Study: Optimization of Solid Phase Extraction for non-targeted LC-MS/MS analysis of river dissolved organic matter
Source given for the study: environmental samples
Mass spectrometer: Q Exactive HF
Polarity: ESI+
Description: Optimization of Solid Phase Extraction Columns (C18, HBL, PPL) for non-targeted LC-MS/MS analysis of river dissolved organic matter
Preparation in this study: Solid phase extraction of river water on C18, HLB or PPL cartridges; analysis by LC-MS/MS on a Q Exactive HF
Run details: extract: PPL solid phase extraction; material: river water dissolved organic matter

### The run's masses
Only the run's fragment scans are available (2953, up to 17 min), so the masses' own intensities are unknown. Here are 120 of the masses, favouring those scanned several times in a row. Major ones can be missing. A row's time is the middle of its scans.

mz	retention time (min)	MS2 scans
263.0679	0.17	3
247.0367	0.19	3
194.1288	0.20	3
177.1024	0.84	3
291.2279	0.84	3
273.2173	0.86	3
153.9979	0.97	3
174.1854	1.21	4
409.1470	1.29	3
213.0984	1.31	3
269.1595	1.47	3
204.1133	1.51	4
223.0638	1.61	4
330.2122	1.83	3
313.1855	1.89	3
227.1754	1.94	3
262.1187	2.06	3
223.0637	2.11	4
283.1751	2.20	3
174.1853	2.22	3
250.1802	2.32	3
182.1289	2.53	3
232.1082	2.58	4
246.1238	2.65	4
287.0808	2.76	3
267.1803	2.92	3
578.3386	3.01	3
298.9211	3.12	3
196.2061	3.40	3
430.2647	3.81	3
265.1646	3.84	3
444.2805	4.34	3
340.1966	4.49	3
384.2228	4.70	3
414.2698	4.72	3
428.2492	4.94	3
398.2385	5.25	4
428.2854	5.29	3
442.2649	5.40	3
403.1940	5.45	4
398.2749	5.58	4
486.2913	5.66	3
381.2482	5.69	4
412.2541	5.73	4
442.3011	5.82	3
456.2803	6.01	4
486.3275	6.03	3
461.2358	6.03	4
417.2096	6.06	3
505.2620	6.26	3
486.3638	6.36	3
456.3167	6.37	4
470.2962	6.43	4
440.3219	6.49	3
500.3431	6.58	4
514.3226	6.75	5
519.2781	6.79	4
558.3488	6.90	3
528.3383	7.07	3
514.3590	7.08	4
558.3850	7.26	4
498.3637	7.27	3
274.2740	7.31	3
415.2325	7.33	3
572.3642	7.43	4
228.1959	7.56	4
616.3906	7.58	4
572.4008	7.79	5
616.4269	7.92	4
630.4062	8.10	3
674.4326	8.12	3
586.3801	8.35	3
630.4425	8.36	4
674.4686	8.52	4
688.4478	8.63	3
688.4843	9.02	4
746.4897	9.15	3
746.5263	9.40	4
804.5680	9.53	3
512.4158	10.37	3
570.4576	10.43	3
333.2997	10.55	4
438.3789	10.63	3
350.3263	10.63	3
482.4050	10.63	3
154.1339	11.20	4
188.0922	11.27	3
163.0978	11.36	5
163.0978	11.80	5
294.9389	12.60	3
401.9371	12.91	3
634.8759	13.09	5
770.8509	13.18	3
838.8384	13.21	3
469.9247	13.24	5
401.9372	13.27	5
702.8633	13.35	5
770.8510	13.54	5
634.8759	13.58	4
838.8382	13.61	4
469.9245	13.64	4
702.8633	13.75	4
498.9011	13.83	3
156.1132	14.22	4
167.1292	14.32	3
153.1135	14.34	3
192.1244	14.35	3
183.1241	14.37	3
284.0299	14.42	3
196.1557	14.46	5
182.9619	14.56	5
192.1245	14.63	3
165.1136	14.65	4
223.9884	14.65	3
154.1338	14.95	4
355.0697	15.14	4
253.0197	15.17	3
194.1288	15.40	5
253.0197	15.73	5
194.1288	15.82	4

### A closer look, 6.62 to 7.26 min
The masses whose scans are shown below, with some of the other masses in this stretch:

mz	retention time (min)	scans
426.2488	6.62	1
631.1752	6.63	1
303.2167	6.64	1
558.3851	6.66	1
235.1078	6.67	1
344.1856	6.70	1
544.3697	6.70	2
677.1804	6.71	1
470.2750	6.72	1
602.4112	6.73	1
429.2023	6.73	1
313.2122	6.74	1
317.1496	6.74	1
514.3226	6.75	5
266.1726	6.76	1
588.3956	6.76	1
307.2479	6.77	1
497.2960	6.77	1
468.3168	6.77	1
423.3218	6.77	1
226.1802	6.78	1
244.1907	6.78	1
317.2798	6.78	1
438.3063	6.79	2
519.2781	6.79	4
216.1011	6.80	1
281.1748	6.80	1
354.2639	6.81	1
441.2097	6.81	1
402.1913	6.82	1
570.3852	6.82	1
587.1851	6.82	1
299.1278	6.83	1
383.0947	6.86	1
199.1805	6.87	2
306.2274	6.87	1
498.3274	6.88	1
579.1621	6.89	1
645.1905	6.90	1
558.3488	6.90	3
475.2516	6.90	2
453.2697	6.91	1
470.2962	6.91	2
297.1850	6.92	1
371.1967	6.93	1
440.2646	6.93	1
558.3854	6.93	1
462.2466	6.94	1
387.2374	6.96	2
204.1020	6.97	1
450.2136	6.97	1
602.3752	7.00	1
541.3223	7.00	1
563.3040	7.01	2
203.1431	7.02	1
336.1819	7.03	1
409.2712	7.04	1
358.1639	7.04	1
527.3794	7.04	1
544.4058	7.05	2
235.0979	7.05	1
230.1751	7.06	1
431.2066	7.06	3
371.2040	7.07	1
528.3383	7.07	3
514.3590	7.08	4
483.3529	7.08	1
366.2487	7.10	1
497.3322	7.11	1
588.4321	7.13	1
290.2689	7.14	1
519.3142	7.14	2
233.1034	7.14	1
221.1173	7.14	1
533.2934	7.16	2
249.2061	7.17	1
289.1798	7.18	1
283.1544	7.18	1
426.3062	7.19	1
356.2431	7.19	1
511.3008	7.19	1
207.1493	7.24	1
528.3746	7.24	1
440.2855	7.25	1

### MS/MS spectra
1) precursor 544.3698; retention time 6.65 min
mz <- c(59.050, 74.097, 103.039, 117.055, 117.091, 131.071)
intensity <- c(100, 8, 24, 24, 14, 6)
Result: Best ion formula, uncertain: C25H54NO11+.
Peak formulas, by exact mass: m/z 59.050 C3H7O+; m/z 103.039 C4H7O3+; m/z 117.055 C5H9O3+; m/z 117.091 C6H13O2+; m/z 131.071 C6H11O3+

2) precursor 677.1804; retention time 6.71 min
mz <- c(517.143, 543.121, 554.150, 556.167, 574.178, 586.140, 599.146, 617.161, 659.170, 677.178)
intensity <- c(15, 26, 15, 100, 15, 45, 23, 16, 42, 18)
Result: Precursor loses H2O to 659.170, C2H4O2 to 617.161. Candidate ion formulas, none certain: C34H33N2O11S+, score 0.55. If right, neutral C34H32N2O11S, [M+H]+. Under C34H33N2O11S+: assigned ions: 659.170 C34H31N2O10S+, 617.161 C32H29N2O9S+, 586.140 C28H28NO11S+, 543.121 C32H19N2O7+, 517.143 C28H25N2O6S+.

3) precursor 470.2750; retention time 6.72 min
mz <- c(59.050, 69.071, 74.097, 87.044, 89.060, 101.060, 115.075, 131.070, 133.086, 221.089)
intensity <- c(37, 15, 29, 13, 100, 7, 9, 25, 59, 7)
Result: Best ion formula, uncertain: C24H40NO8+.
Peak formulas, by exact mass: m/z 59.050 C3H7O+; m/z 69.071 C5H9+; m/z 74.097 C4H12N+; m/z 87.044 C4H7O2+; m/z 89.060 C4H9O2+; m/z 101.060 C5H9O2+; m/z 115.075 C6H11O2+; m/z 131.070 C6H11O3+; m/z 133.086 C6H13O3+

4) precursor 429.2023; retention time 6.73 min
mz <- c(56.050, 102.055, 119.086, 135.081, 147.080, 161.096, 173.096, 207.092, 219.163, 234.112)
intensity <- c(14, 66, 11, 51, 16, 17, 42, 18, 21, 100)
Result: Best ion formula, uncertain: C23H29N2O6+.
Peak formulas, by exact mass: m/z 56.050 C3H6N+; m/z 102.055 C4H8NO2+; m/z 119.086 C9H11+; m/z 135.081 C9H11O+; m/z 147.080 C10H11O+; m/z 161.096 C11H13O+; m/z 173.096 C12H13O+; m/z 207.092 C14H11N2+; m/z 219.163 C14H21NO+•; m/z 234.112 C13H16NO3+

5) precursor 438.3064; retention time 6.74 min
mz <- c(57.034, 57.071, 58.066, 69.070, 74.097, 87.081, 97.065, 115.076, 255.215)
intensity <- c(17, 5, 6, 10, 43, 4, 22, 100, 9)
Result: Low-mass fragments fit 115.076 C6H11O2+, 97.065 C6H9O+, 69.070 C5H9+.

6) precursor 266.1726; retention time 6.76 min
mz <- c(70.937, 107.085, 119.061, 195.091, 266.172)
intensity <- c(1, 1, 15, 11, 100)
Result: Ion formula C13H25NNaO3+; adduct and structure open. This ion alone may not settle the call.

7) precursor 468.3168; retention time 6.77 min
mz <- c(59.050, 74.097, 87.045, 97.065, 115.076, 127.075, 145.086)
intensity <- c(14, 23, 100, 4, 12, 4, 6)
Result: Candidate ion formulas, none certain: C22H46NO9+, score 0.68. Under C22H46NO9+: assigned ions: 145.086 C7H13O3+, 127.075 C7H11O2+, 115.076 C6H11O2+, 97.065 C6H9O+, 87.045 C4H7O2+, 59.050 C3H7O+.

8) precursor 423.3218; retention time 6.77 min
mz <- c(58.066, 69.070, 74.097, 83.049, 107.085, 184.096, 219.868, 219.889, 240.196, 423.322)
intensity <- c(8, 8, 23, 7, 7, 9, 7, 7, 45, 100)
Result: Low-mass fragments fit 83.049 C5H7O+, 69.070 C5H9+, 58.066 C3H8N+.

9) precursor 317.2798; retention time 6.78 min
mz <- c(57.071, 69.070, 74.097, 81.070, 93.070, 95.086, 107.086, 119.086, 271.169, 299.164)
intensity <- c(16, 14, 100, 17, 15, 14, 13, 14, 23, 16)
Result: Best ion formula, uncertain: C17H37N2O3+. A better scan would help confirm this.
Peak formulas, by exact mass: m/z 57.071 C4H9+; m/z 69.070 C5H9+; m/z 74.097 C4H12N+; m/z 81.070 C6H9+; m/z 93.070 C7H9+; m/z 95.086 C7H11+; m/z 107.086 C8H11+; m/z 119.086 C9H11+

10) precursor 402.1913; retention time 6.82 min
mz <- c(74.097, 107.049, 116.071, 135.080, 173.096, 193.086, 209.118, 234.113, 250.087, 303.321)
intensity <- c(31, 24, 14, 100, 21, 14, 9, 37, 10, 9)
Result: Low-mass fragments fit 135.080 C9H11O+, 116.071 C5H10NO2+, 107.049 C7H7O+.

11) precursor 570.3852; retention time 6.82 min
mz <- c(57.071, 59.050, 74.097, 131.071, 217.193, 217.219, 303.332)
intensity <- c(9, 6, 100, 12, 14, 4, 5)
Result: Best ion formula, uncertain: C27H56NO11+. This ion alone may not settle the call.
Peak formulas, by exact mass: m/z 57.071 C4H9+; m/z 59.050 C3H7O+; m/z 74.097 C4H12N+; m/z 131.071 C6H11O3+

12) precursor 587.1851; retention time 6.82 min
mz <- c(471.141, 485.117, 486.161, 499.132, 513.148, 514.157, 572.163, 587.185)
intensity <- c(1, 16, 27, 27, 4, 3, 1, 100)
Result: Candidate ion formulas, none certain: C26H32N2NaO12+, score 0.66; C34H28N4O4P+, score 0.08. If right, neutral C26H32N2O12, [M+Na]+. Under C26H32N2NaO12+: peaks explained: 513.148 C23H26N2NaO10+, 499.132 C22H24N2NaO10+, 486.161 C21H28NO12+, 485.117 C21H22N2NaO10+, 471.141 C23H23N2O9+.

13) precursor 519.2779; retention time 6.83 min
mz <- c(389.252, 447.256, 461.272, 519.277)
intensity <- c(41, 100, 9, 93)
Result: Best ion formula, uncertain: C23H44NaO11+.
Peak formulas, by exact mass: m/z 389.252 C18H38NaO7+; m/z 447.256 C20H40NaO9+ loss of C3H4O2; m/z 461.272 C21H42NaO9+ loss of C2H2O2; m/z 519.277 C23H44NaO11+ precursor

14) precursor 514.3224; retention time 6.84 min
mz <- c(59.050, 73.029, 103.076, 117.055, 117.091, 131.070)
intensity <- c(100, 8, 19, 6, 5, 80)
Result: Ion C23H48NO11+, likely [M+NH4]+ of C23H44O11; structure open.
Peak formulas, by exact mass: m/z 59.050 C3H7O+; m/z 73.029 C3H5O2+; m/z 103.076 C5H11O2+; m/z 117.055 C5H9O3+; m/z 117.091 C6H13O2+; m/z 131.070 C6H11O3+

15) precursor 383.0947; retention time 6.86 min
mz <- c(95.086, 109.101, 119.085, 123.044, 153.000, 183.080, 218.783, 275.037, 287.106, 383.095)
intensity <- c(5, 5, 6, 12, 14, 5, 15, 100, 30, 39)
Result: Ion C21H19O5S+, likely [M+H]+ of C21H18O5S; structure open.
Peak formulas, by exact mass: m/z 95.086 C7H11+; m/z 119.085 C9H11+; m/z 123.044 C7H7O2+; m/z 153.000 C7H5O2S+; m/z 183.080 C13H11O+; m/z 275.037 C14H11O4S+; m/z 287.106 C20H15O2+ loss of CH4O3S; m/z 383.095 C21H19O5S+ precursor
Chance of each structure for C21H18O5S [M+H]+: CC1=CC(=C(c2ccc(O)c(C)c2)c2ccccc2S(=O)(=O)O)C=CC1=O, p=8%; cresol red, Cc1cc(C2(c3ccc(O)c(C)c3)OS(=O)(=O)c3ccccc32)ccc1O, p=8%; CC1=CC(=O)C=CC1=C(c1ccc(O)cc1C)c1ccccc1S(=O)(=O)O, p=6%; Cc1cc(O)ccc1C1(c2ccc(O)cc2C)c2ccccc2OS1(=O)=O, p=3%; none of these, p=75%

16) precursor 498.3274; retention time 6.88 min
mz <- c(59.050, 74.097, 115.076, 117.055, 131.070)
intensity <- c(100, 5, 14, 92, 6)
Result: Best ion formula, uncertain: C23H48NO10+.
Peak formulas, by exact mass: m/z 59.050 C3H7O+; m/z 115.076 C6H11O2+; m/z 117.055 C5H9O3+; m/z 131.070 C6H11O3+

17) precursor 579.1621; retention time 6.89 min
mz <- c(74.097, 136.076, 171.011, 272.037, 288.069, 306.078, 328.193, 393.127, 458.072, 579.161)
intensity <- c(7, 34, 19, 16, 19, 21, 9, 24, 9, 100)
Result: Ion formula C30H31N2O6S2+; adduct and structure open. Likely class: Benzene and substituted derivatives.
Peak formulas, by exact mass: m/z 74.097 C4H12N+; m/z 136.076 C8H10NO+; m/z 171.011 C7H7O3S+; m/z 288.069 C15H14NO3S+; m/z 393.127 C22H21N2O3S+; m/z 458.072 C22H20NO6S2+; m/z 579.161 C30H31N2O6S2+ precursor

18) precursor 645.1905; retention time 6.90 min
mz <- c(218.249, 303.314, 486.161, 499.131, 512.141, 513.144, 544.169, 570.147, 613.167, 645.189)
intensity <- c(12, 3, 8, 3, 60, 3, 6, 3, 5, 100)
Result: Candidate ion formulas, none certain: C24H38ClN2O16+, score 0.16.

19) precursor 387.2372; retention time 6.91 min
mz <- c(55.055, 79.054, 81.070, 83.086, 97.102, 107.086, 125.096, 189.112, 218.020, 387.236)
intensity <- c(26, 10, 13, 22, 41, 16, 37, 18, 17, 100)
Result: Ion formula C20H35O7+; adduct and structure open.
Peak formulas, by exact mass: m/z 55.055 C4H7+; m/z 79.054 C6H7+; m/z 81.070 C6H9+; m/z 83.086 C6H11+; m/z 97.102 C7H13+; m/z 107.086 C8H11+; m/z 125.096 C8H13O+; m/z 189.112 C9H17O4+; m/z 387.236 C20H35O7+ precursor

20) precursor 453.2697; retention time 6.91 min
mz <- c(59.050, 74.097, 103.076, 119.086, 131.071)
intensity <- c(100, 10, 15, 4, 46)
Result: Best ion formula, uncertain: C21H41O10+.
Peak formulas, by exact mass: m/z 59.050 C3H7O+; m/z 103.076 C5H11O2+; m/z 119.086 C9H11+; m/z 131.071 C6H11O3+

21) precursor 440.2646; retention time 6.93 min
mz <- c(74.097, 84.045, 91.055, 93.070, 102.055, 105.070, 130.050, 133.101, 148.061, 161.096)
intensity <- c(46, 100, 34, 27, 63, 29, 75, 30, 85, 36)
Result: Ion C23H38NO7+, likely [M+H]+ of C23H37NO7; structure open. Likely class: Carboxylic acids and derivatives.
Peak formulas, by exact mass: m/z 74.097 C4H12N+; m/z 84.045 C4H6NO+; m/z 91.055 C7H7+; m/z 93.070 C7H9+; m/z 102.055 C4H8NO2+; m/z 105.070 C8H9+; m/z 130.050 C5H8NO3+; m/z 133.101 C10H13+; m/z 148.061 C5H10NO4+; m/z 161.096 C11H13O+

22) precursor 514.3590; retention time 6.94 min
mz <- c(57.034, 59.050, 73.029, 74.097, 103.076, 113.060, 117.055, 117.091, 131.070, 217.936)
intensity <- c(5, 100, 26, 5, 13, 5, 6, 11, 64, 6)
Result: Ion C24H52NO10+, likely [M+NH4]+ of C24H48O10; structure open.
Peak formulas, by exact mass: m/z 57.034 C3H5O+; m/z 59.050 C3H7O+; m/z 73.029 C3H5O2+; m/z 103.076 C5H11O2+; m/z 113.060 C6H9O2+; m/z 117.055 C5H9O3+; m/z 117.091 C6H13O2+; m/z 131.070 C6H11O3+
Chance of each structure for C24H48O10 [M+NH4]+: CC(O)COC(C)COC(C)COC(C)COC(C)COC(C)COC(C)COC(C)C(=O)O (in silico), p=16%; CC(O)COC(C)COC(C)COC(C)C(=O)OC(C)COC(C)COC(C)COC(C)CO, p=8%; CC(O)COC(C)COC(C)COC(C)COC(C)COC(C)COC(C)COCCC(=O)O, p=4%; none of these, p=72%

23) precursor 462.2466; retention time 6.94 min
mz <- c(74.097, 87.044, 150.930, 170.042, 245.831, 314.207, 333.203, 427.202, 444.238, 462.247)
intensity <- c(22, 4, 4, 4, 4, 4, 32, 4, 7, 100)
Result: Elutes with scan 21, and the two masses fit one molecule, C23H37NO7, as [M+H]+ there and [M+Na]+ here. That would make the ion C23H37NNaO7+.

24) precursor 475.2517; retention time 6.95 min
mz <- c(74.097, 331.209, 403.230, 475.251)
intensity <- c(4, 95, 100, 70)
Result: Best ion formula, uncertain: C21H40NaO10+.
Peak formulas, by exact mass: m/z 331.209 C15H32NaO6+; m/z 403.230 C18H36NaO8+ loss of C3H4O2; m/z 475.251 C21H40NaO10+ precursor

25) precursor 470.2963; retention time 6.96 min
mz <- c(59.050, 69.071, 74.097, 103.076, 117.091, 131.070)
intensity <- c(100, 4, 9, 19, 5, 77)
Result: Ion C21H44NO10+, likely [M+NH4]+ of C21H40O10; structure open.
Peak formulas, by exact mass: m/z 59.050 C3H7O+; m/z 69.071 C5H9+; m/z 103.076 C5H11O2+; m/z 117.091 C6H13O2+; m/z 131.070 C6H11O3+

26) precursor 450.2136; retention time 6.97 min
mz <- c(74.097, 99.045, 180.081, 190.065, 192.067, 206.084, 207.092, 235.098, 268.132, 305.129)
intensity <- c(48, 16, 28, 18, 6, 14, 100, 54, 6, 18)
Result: [M+H]+ of C24H27N5O4; a weak lead is CC(=O)CCC(=O)N(Cc1ccc(-c2ccccc2-c2nn[nH]n2)cc1)C(C(=O)O)C(C)C or something close to it. Likely class: Carboxylic acids and derivatives.
Peak formulas, by exact mass: m/z 74.097 C4H12N+; m/z 99.045 C5H7O2+; m/z 180.081 C13H10N+; m/z 190.065 C14H8N+; m/z 206.084 C14H10N2+•; m/z 207.092 C14H11N2+; m/z 235.098 C14H11N4+; m/z 305.129 C19H17N2O2+
Chance of each structure for C24H27N5O4 [M+H]+: CC(=O)CCC(=O)N(Cc1ccc(-c2ccccc2-c2nn[nH]n2)cc1)C(C(=O)O)C(C)C, p=40%; CC(=O)CCC(=O)N(Cc1ccc(-c2ccccc2)c(-c2nn[nH]n2)c1)C(C(=O)O)C(C)C, p=4%; none of these, p=56%

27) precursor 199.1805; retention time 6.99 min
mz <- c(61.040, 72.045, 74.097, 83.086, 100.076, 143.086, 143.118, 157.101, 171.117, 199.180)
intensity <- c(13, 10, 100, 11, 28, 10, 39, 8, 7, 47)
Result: Ion C11H23N2O+, likely [M+H]+ of C11H22N2O; structure open. Likely class: Organic carbonic acids and derivatives.
Peak formulas, by exact mass: m/z 72.045 C3H6NO+; m/z 74.097 C4H12N+; m/z 83.086 C6H11+; m/z 100.076 C5H10NO+ loss of C6H13N; m/z 143.118 C7H15N2O+ loss of C4H8; m/z 199.180 C11H23N2O+ precursor
Chance of each structure for C11H22N2O [M+H]+: 3-cyclohexyl-1,1-diethylurea, CCN(CC)C(=O)NC1CCCCC1, p=20%; none of these, p=80%

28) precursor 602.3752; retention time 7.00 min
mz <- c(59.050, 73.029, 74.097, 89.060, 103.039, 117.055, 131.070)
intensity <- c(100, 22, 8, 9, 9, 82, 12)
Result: Ion C27H56NO13+, likely [M+NH4]+ of C27H52O13; structure open. Likely class: Carboxylic acids and derivatives.
Peak formulas, by exact mass: m/z 59.050 C3H7O+; m/z 73.029 C3H5O2+; m/z 89.060 C4H9O2+; m/z 103.039 C4H7O3+; m/z 117.055 C5H9O3+; m/z 131.070 C6H11O3+
Chance of each structure for C27H52O13 [M+NH4]+: CC(C)(C)OC(=O)CCOCCOCCOCCOCCOCCOCCOCCOCCOCCOCC=O, p=16%; COC(=O)CCOCCOCCOCCOCCOCCOCCOCCOCCOCCC(=O)OC(C)(C)C, p=8%; CCOC(=O)COCCOCCOCCOCCOCCOCCOCCOCCOCCC(=O)OC(C)(C)C (in silico), p=6%; CCOC(=O)CCOCCOCCOCCOCCOCCOCCOCCOCCOCC(=O)OC(C)(C)C, p=6%; none of these, p=64%

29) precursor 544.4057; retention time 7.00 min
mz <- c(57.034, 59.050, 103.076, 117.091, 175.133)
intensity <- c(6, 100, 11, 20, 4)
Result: Ion C26H58NO10+, likely [M+NH4]+ of C26H54O10; structure open. Likely class: Organooxygen compounds.
Peak formulas, by exact mass: m/z 57.034 C3H5O+; m/z 59.050 C3H7O+; m/z 103.076 C5H11O2+; m/z 117.091 C6H13O2+; m/z 175.133 C9H19O3+
Chance of each structure for C26H54O10 [M+NH4]+: CC(O)COC(C)COC(C)COC(C)COC(C)COC(C)COC(C)COC(C)COCCO (in silico), p=13%; CC(CO)OCC(C)OCC(C)OCC(C)OCC(C)OCC(C)OCC(C)OCC(C)OCCO (in silico), p=7%; none of these, p=80%

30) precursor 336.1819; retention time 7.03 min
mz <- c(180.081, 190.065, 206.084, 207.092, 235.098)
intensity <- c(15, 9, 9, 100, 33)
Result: Likely N-[[4-[2-(2H-tetrazol-5-yl)phenyl]phenyl]methyl]pentanamide, CCCCC(=O)NCc1ccc(-c2ccccc2-c2nn[nH]n2)cc1 (C19H21N5O, [M+H]+). Likely class: Benzene and substituted derivatives.
Peak formulas, by exact mass: m/z 180.081 C13H10N+; m/z 190.065 C14H8N+; m/z 207.092 C14H11N2+; m/z 235.098 C14H11N4+ from *Cc1ccc(-c2ccccc2-c2nn[nH]n2)cc1
Chance of each structure for C19H21N5O [M+H]+: N-[[4-[2-(2H-tetrazol-5-yl)phenyl]phenyl]methyl]pentanamide, CCCCC(=O)NCc1ccc(-c2ccccc2-c2nn[nH]n2)cc1, p=74%; none of these, p=26%

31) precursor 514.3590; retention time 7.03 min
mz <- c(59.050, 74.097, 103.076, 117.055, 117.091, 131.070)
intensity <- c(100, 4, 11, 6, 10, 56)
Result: Ion C24H52NO10+, likely [M+NH4]+ of C24H48O10; structure open.
Peak formulas, by exact mass: m/z 59.050 C3H7O+; m/z 103.076 C5H11O2+; m/z 117.055 C5H9O3+; m/z 117.091 C6H13O2+; m/z 131.070 C6H11O3+
Chance of each structure for C24H48O10 [M+NH4]+: CC(O)COC(C)COC(C)COC(C)COC(C)COC(C)COC(C)COC(C)C(=O)O (in silico), p=16%; CC(O)COC(C)COC(C)COC(C)C(=O)OC(C)COC(C)COC(C)COC(C)CO, p=8%; CC(O)COC(C)COC(C)COC(C)COC(C)COC(C)COC(C)COCCC(=O)O, p=4%; none of these, p=72%

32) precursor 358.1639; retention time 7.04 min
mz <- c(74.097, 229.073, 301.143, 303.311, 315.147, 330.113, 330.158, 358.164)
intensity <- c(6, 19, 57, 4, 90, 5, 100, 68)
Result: Elutes with scan 30, and together they fit one molecule, C19H21N5O, as [M+H]+ there and [M+Na]+ here. The ion is then C19H21N5NaO+.

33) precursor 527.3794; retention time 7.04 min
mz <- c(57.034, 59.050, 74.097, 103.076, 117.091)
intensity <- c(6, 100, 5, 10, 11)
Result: Comes out with scan 29, and the two masses fit one molecule, C26H54O10, as [M+NH4]+ there and [M+H]+ here. So this ion is probably C26H55O10+.
Peak formulas, by exact mass: m/z 57.034 C3H5O+; m/z 59.050 C3H7O+; m/z 103.076 C5H11O2+; m/z 117.091 C6H13O2+
Chance of each structure for C26H54O10 [M+H]+: CCOCC(O)COC(C)COC(C)COC(C)COC(C)COC(C)COC(C)COC(C)CO, p=22%; none of these, p=78%

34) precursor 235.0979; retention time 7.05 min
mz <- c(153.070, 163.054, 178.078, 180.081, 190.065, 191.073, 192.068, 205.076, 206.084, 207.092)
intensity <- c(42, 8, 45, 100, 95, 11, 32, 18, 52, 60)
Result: Ion formula C14H11N4+; adduct and structure open.

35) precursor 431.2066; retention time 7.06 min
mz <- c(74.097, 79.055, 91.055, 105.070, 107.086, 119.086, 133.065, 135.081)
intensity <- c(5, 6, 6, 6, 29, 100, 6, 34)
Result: Ion formula C24H31O7+; adduct and structure open.
Peak formulas, by exact mass: m/z 79.055 C6H7+; m/z 91.055 C7H7+; m/z 105.070 C8H9+; m/z 107.086 C8H11+; m/z 119.086 C9H11+; m/z 133.065 C9H9O+; m/z 135.081 C9H11O+

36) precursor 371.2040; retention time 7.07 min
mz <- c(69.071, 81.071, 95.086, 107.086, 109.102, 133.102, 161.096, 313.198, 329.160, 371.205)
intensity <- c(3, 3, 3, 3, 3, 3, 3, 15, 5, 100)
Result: Ion C17H32NaO7+, likely [M+Na]+ of C17H32O7; structure open. This ion alone may not settle the call.
Peak formulas, by exact mass: m/z 69.071 C5H9+; m/z 81.071 C6H9+; m/z 95.086 C7H11+; m/z 107.086 C8H11+; m/z 109.102 C8H13+; m/z 133.102 C10H13+; m/z 161.096 C11H13O+; m/z 313.198 C15H30NaO5+ loss of C2H2O2; m/z 371.205 C17H32NaO7+ precursor

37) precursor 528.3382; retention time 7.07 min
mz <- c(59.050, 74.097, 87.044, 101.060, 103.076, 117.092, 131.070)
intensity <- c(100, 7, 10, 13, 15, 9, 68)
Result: Ion C24H50NO11+, likely [M+NH4]+ of C24H46O11; structure open.
Peak formulas, by exact mass: m/z 59.050 C3H7O+; m/z 87.044 C4H7O2+; m/z 101.060 C5H9O2+; m/z 103.076 C5H11O2+; m/z 117.092 C6H13O2+; m/z 131.070 C6H11O3+

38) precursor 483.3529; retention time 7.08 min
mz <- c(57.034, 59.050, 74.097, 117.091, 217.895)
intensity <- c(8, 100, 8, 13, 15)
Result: Likely PPG (8), CC(O)COC(C)COC(C)COC(C)COC(C)COC(C)COC(C)COC(C)CO or a close isomer (C24H50O9, [M+H]+). Likely class: Organooxygen compounds.
Peak formulas, by exact mass: m/z 57.034 C3H5O+; m/z 59.050 C3H7O+; m/z 117.091 C6H13O2+
Chance of each structure for C24H50O9 [M+H]+: PPG (8), CC(O)COC(C)COC(C)COC(C)COC(C)COC(C)COC(C)COC(C)CO, p=41%; CC(O)COC(C)COC(C)COC(C)COCC(C)OCC(C)OCC(C)OCC(C)O, p=6%; none of these, p=53%

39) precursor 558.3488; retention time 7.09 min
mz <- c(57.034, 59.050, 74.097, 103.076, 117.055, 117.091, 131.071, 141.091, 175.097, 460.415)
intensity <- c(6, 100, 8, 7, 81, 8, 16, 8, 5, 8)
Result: Ion C25H52NO12+, likely [M+NH4]+ of C25H48O12; structure open.
Peak formulas, by exact mass: m/z 57.034 C3H5O+; m/z 59.050 C3H7O+; m/z 103.076 C5H11O2+; m/z 117.055 C5H9O3+; m/z 117.091 C6H13O2+; m/z 131.071 C6H11O3+; m/z 141.091 C8H13O2+; m/z 175.097 C8H15O4+

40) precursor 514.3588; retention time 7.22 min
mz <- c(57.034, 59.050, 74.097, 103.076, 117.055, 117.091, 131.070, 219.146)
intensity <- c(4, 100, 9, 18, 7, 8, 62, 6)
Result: Ion C24H52NO10+, likely [M+NH4]+ of C24H48O10; structure open.
Peak formulas, by exact mass: m/z 57.034 C3H5O+; m/z 59.050 C3H7O+; m/z 103.076 C5H11O2+; m/z 117.055 C5H9O3+; m/z 117.091 C6H13O2+; m/z 131.070 C6H11O3+
Chance of each structure for C24H48O10 [M+NH4]+: CC(O)COC(C)COC(C)COC(C)COC(C)COC(C)COC(C)COC(C)C(=O)O (in silico), p=16%; CC(O)COC(C)COC(C)COC(C)C(=O)OC(C)COC(C)COC(C)COC(C)CO, p=8%; CC(O)COC(C)COC(C)COC(C)COC(C)COC(C)COC(C)COCCC(=O)O, p=4%; none of these, p=72%

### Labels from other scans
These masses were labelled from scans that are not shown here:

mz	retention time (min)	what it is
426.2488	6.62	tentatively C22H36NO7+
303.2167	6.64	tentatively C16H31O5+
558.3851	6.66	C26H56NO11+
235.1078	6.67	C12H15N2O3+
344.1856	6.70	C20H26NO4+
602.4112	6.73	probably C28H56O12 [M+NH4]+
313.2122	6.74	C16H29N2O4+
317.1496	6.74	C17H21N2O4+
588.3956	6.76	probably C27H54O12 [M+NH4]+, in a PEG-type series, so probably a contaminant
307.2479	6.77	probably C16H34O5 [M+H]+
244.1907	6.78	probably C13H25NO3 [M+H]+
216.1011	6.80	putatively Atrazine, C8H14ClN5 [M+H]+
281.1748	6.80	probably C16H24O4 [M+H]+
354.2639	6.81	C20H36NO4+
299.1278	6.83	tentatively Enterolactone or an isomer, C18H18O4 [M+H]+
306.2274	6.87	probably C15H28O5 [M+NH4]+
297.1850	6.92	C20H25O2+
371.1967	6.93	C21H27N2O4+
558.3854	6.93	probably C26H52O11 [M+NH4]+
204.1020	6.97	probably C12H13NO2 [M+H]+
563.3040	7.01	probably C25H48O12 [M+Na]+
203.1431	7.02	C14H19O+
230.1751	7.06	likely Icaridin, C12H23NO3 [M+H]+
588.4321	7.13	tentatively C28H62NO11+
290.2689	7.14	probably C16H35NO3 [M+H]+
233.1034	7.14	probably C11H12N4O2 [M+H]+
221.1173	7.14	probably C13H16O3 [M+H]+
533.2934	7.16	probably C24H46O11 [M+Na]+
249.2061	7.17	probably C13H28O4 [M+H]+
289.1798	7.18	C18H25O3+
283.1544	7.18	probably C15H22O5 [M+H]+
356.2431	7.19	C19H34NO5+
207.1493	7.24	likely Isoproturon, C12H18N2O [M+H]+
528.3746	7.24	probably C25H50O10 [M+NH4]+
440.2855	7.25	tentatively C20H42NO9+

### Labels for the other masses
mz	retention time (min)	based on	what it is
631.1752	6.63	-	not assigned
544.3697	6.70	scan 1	tentatively C25H54NO11+, in a PEG-type series, so probably a contaminant
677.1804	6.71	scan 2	not assigned
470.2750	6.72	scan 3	tentatively C24H40NO8+
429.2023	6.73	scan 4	tentatively C23H29N2O6+
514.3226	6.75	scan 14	probably C23H44O11 [M+NH4]+
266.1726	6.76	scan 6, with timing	probably [M+Na]+ of the molecule that gives 244.1907 (C13H25NO3)
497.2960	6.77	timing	probably [M+H]+ of the molecule that gives 514.3226 (C23H44O11)
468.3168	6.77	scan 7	not assigned
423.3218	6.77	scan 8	not assigned
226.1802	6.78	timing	probably [M+H-H2O]+ of the molecule that gives 244.1907 (C13H25NO3)
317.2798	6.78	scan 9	tentatively C17H37N2O3+
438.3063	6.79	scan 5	not assigned
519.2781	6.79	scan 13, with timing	probably [M+Na]+ of the molecule that gives 514.3226 (C23H44O11)
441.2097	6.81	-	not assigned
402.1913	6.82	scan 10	not assigned
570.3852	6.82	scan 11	tentatively C27H56NO11+
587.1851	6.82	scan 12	not assigned
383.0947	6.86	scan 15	probably C21H18O5S [M+H]+
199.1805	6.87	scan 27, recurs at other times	probably C11H22N2O [M+H]+ (perhaps background, or a peak's tail)
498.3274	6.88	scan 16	tentatively C23H48NO10+
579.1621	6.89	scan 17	C30H31N2O6S2+
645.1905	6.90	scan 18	not assigned
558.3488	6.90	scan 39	probably C25H48O12 [M+NH4]+
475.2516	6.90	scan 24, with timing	probably [M+Na]+ of the molecule that gives 470.2962 (C21H40O10)
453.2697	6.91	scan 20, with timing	probably [M+H]+ of the molecule that gives 470.2962 (C21H40O10)
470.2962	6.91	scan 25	probably C21H40O10 [M+NH4]+
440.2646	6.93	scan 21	probably C23H37NO7 [M+H]+
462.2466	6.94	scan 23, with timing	probably [M+Na]+ of the molecule that gives 440.2646 (C23H37NO7)
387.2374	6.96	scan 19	C20H35O7+
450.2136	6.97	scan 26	tentatively CC(=O)CCC(=O)N(Cc1ccc(-c2ccccc2-c2nn[nH]n2)cc1)C(C(=O)O)C(C)C or an isomer, C24H27N5O4 [M+H]+
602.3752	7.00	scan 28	probably C27H52O13 [M+NH4]+
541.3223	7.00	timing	probably [M+H]+ of the molecule that gives 563.3040 (C25H48O12)
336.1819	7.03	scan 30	likely N-[[4-[2-(2H-tetrazol-5-yl)phenyl]phenyl]methyl]pentanamide, C19H21N5O [M+H]+
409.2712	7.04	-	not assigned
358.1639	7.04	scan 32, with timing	probably [M+Na]+ of the molecule that gives 336.1819 (C19H21N5O)
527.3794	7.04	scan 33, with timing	probably [M+H]+ of the molecule that gives 544.4058 (C26H54O10)
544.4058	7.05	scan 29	probably C26H54O10 [M+NH4]+
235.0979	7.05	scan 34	probably C14H11N4+
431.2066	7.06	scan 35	C24H31O7+
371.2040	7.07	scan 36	probably C17H32O7 [M+Na]+
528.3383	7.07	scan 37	probably C24H46O11 [M+NH4]+
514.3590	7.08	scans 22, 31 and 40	probably C24H48O10 [M+NH4]+
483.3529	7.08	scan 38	likely PPG (8) or an isomer, C24H50O9 [M+H]+, usually a lab contaminant
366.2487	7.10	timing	probably [M+NH4]+ of the molecule that gives 371.2040 (C17H32O7)
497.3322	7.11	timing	probably [M+H]+ of the molecule that gives 514.3590 (C24H48O10)
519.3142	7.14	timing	probably [M+Na]+ of the molecule that gives 514.3590 (C24H48O10)
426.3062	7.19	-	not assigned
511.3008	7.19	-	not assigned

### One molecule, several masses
- At 6.75 min, 3 masses probably come from one molecule, C23H44O11: 514.3226 [M+NH4]+, 497.2960 [M+H]+ and 519.2781 [M+Na]+.
- At 6.78 min, 3 masses probably come from one molecule, C13H25NO3: 244.1907 [M+H]+, 266.1726 [M+Na]+ and 226.1802 [M+H-H2O]+.
- At 6.91 min, 3 masses probably come from one molecule, C21H40O10: 470.2962 [M+NH4]+, 453.2697 [M+H]+ and 475.2516 [M+Na]+.
- At 6.93 min, 2 masses probably come from one molecule, C23H37NO7: 440.2646 [M+H]+ and 462.2466 [M+Na]+.
- At 7.01 min, 2 masses probably come from one molecule, C25H48O12: 563.3040 [M+Na]+ and 541.3223 [M+H]+.
- At 7.03 min, 2 masses probably come from one molecule, likely N-[[4-[2-(2H-tetrazol-5-yl)phenyl]phenyl]methyl]pentanamide (C19H21N5O): 336.1819 [M+H]+ and 358.1639 [M+Na]+.
- At 7.05 min, 2 masses probably come from one molecule, C26H54O10: 544.4058 [M+NH4]+ and 527.3794 [M+H]+.
- At 7.07 min, 2 masses probably come from one molecule, C17H32O7: 371.2040 [M+Na]+ and 366.2487 [M+NH4]+.
- At 7.08 min, 3 masses probably come from one molecule, C24H48O10: 514.3590 [M+NH4]+, 497.3322 [M+H]+ and 519.3142 [M+Na]+.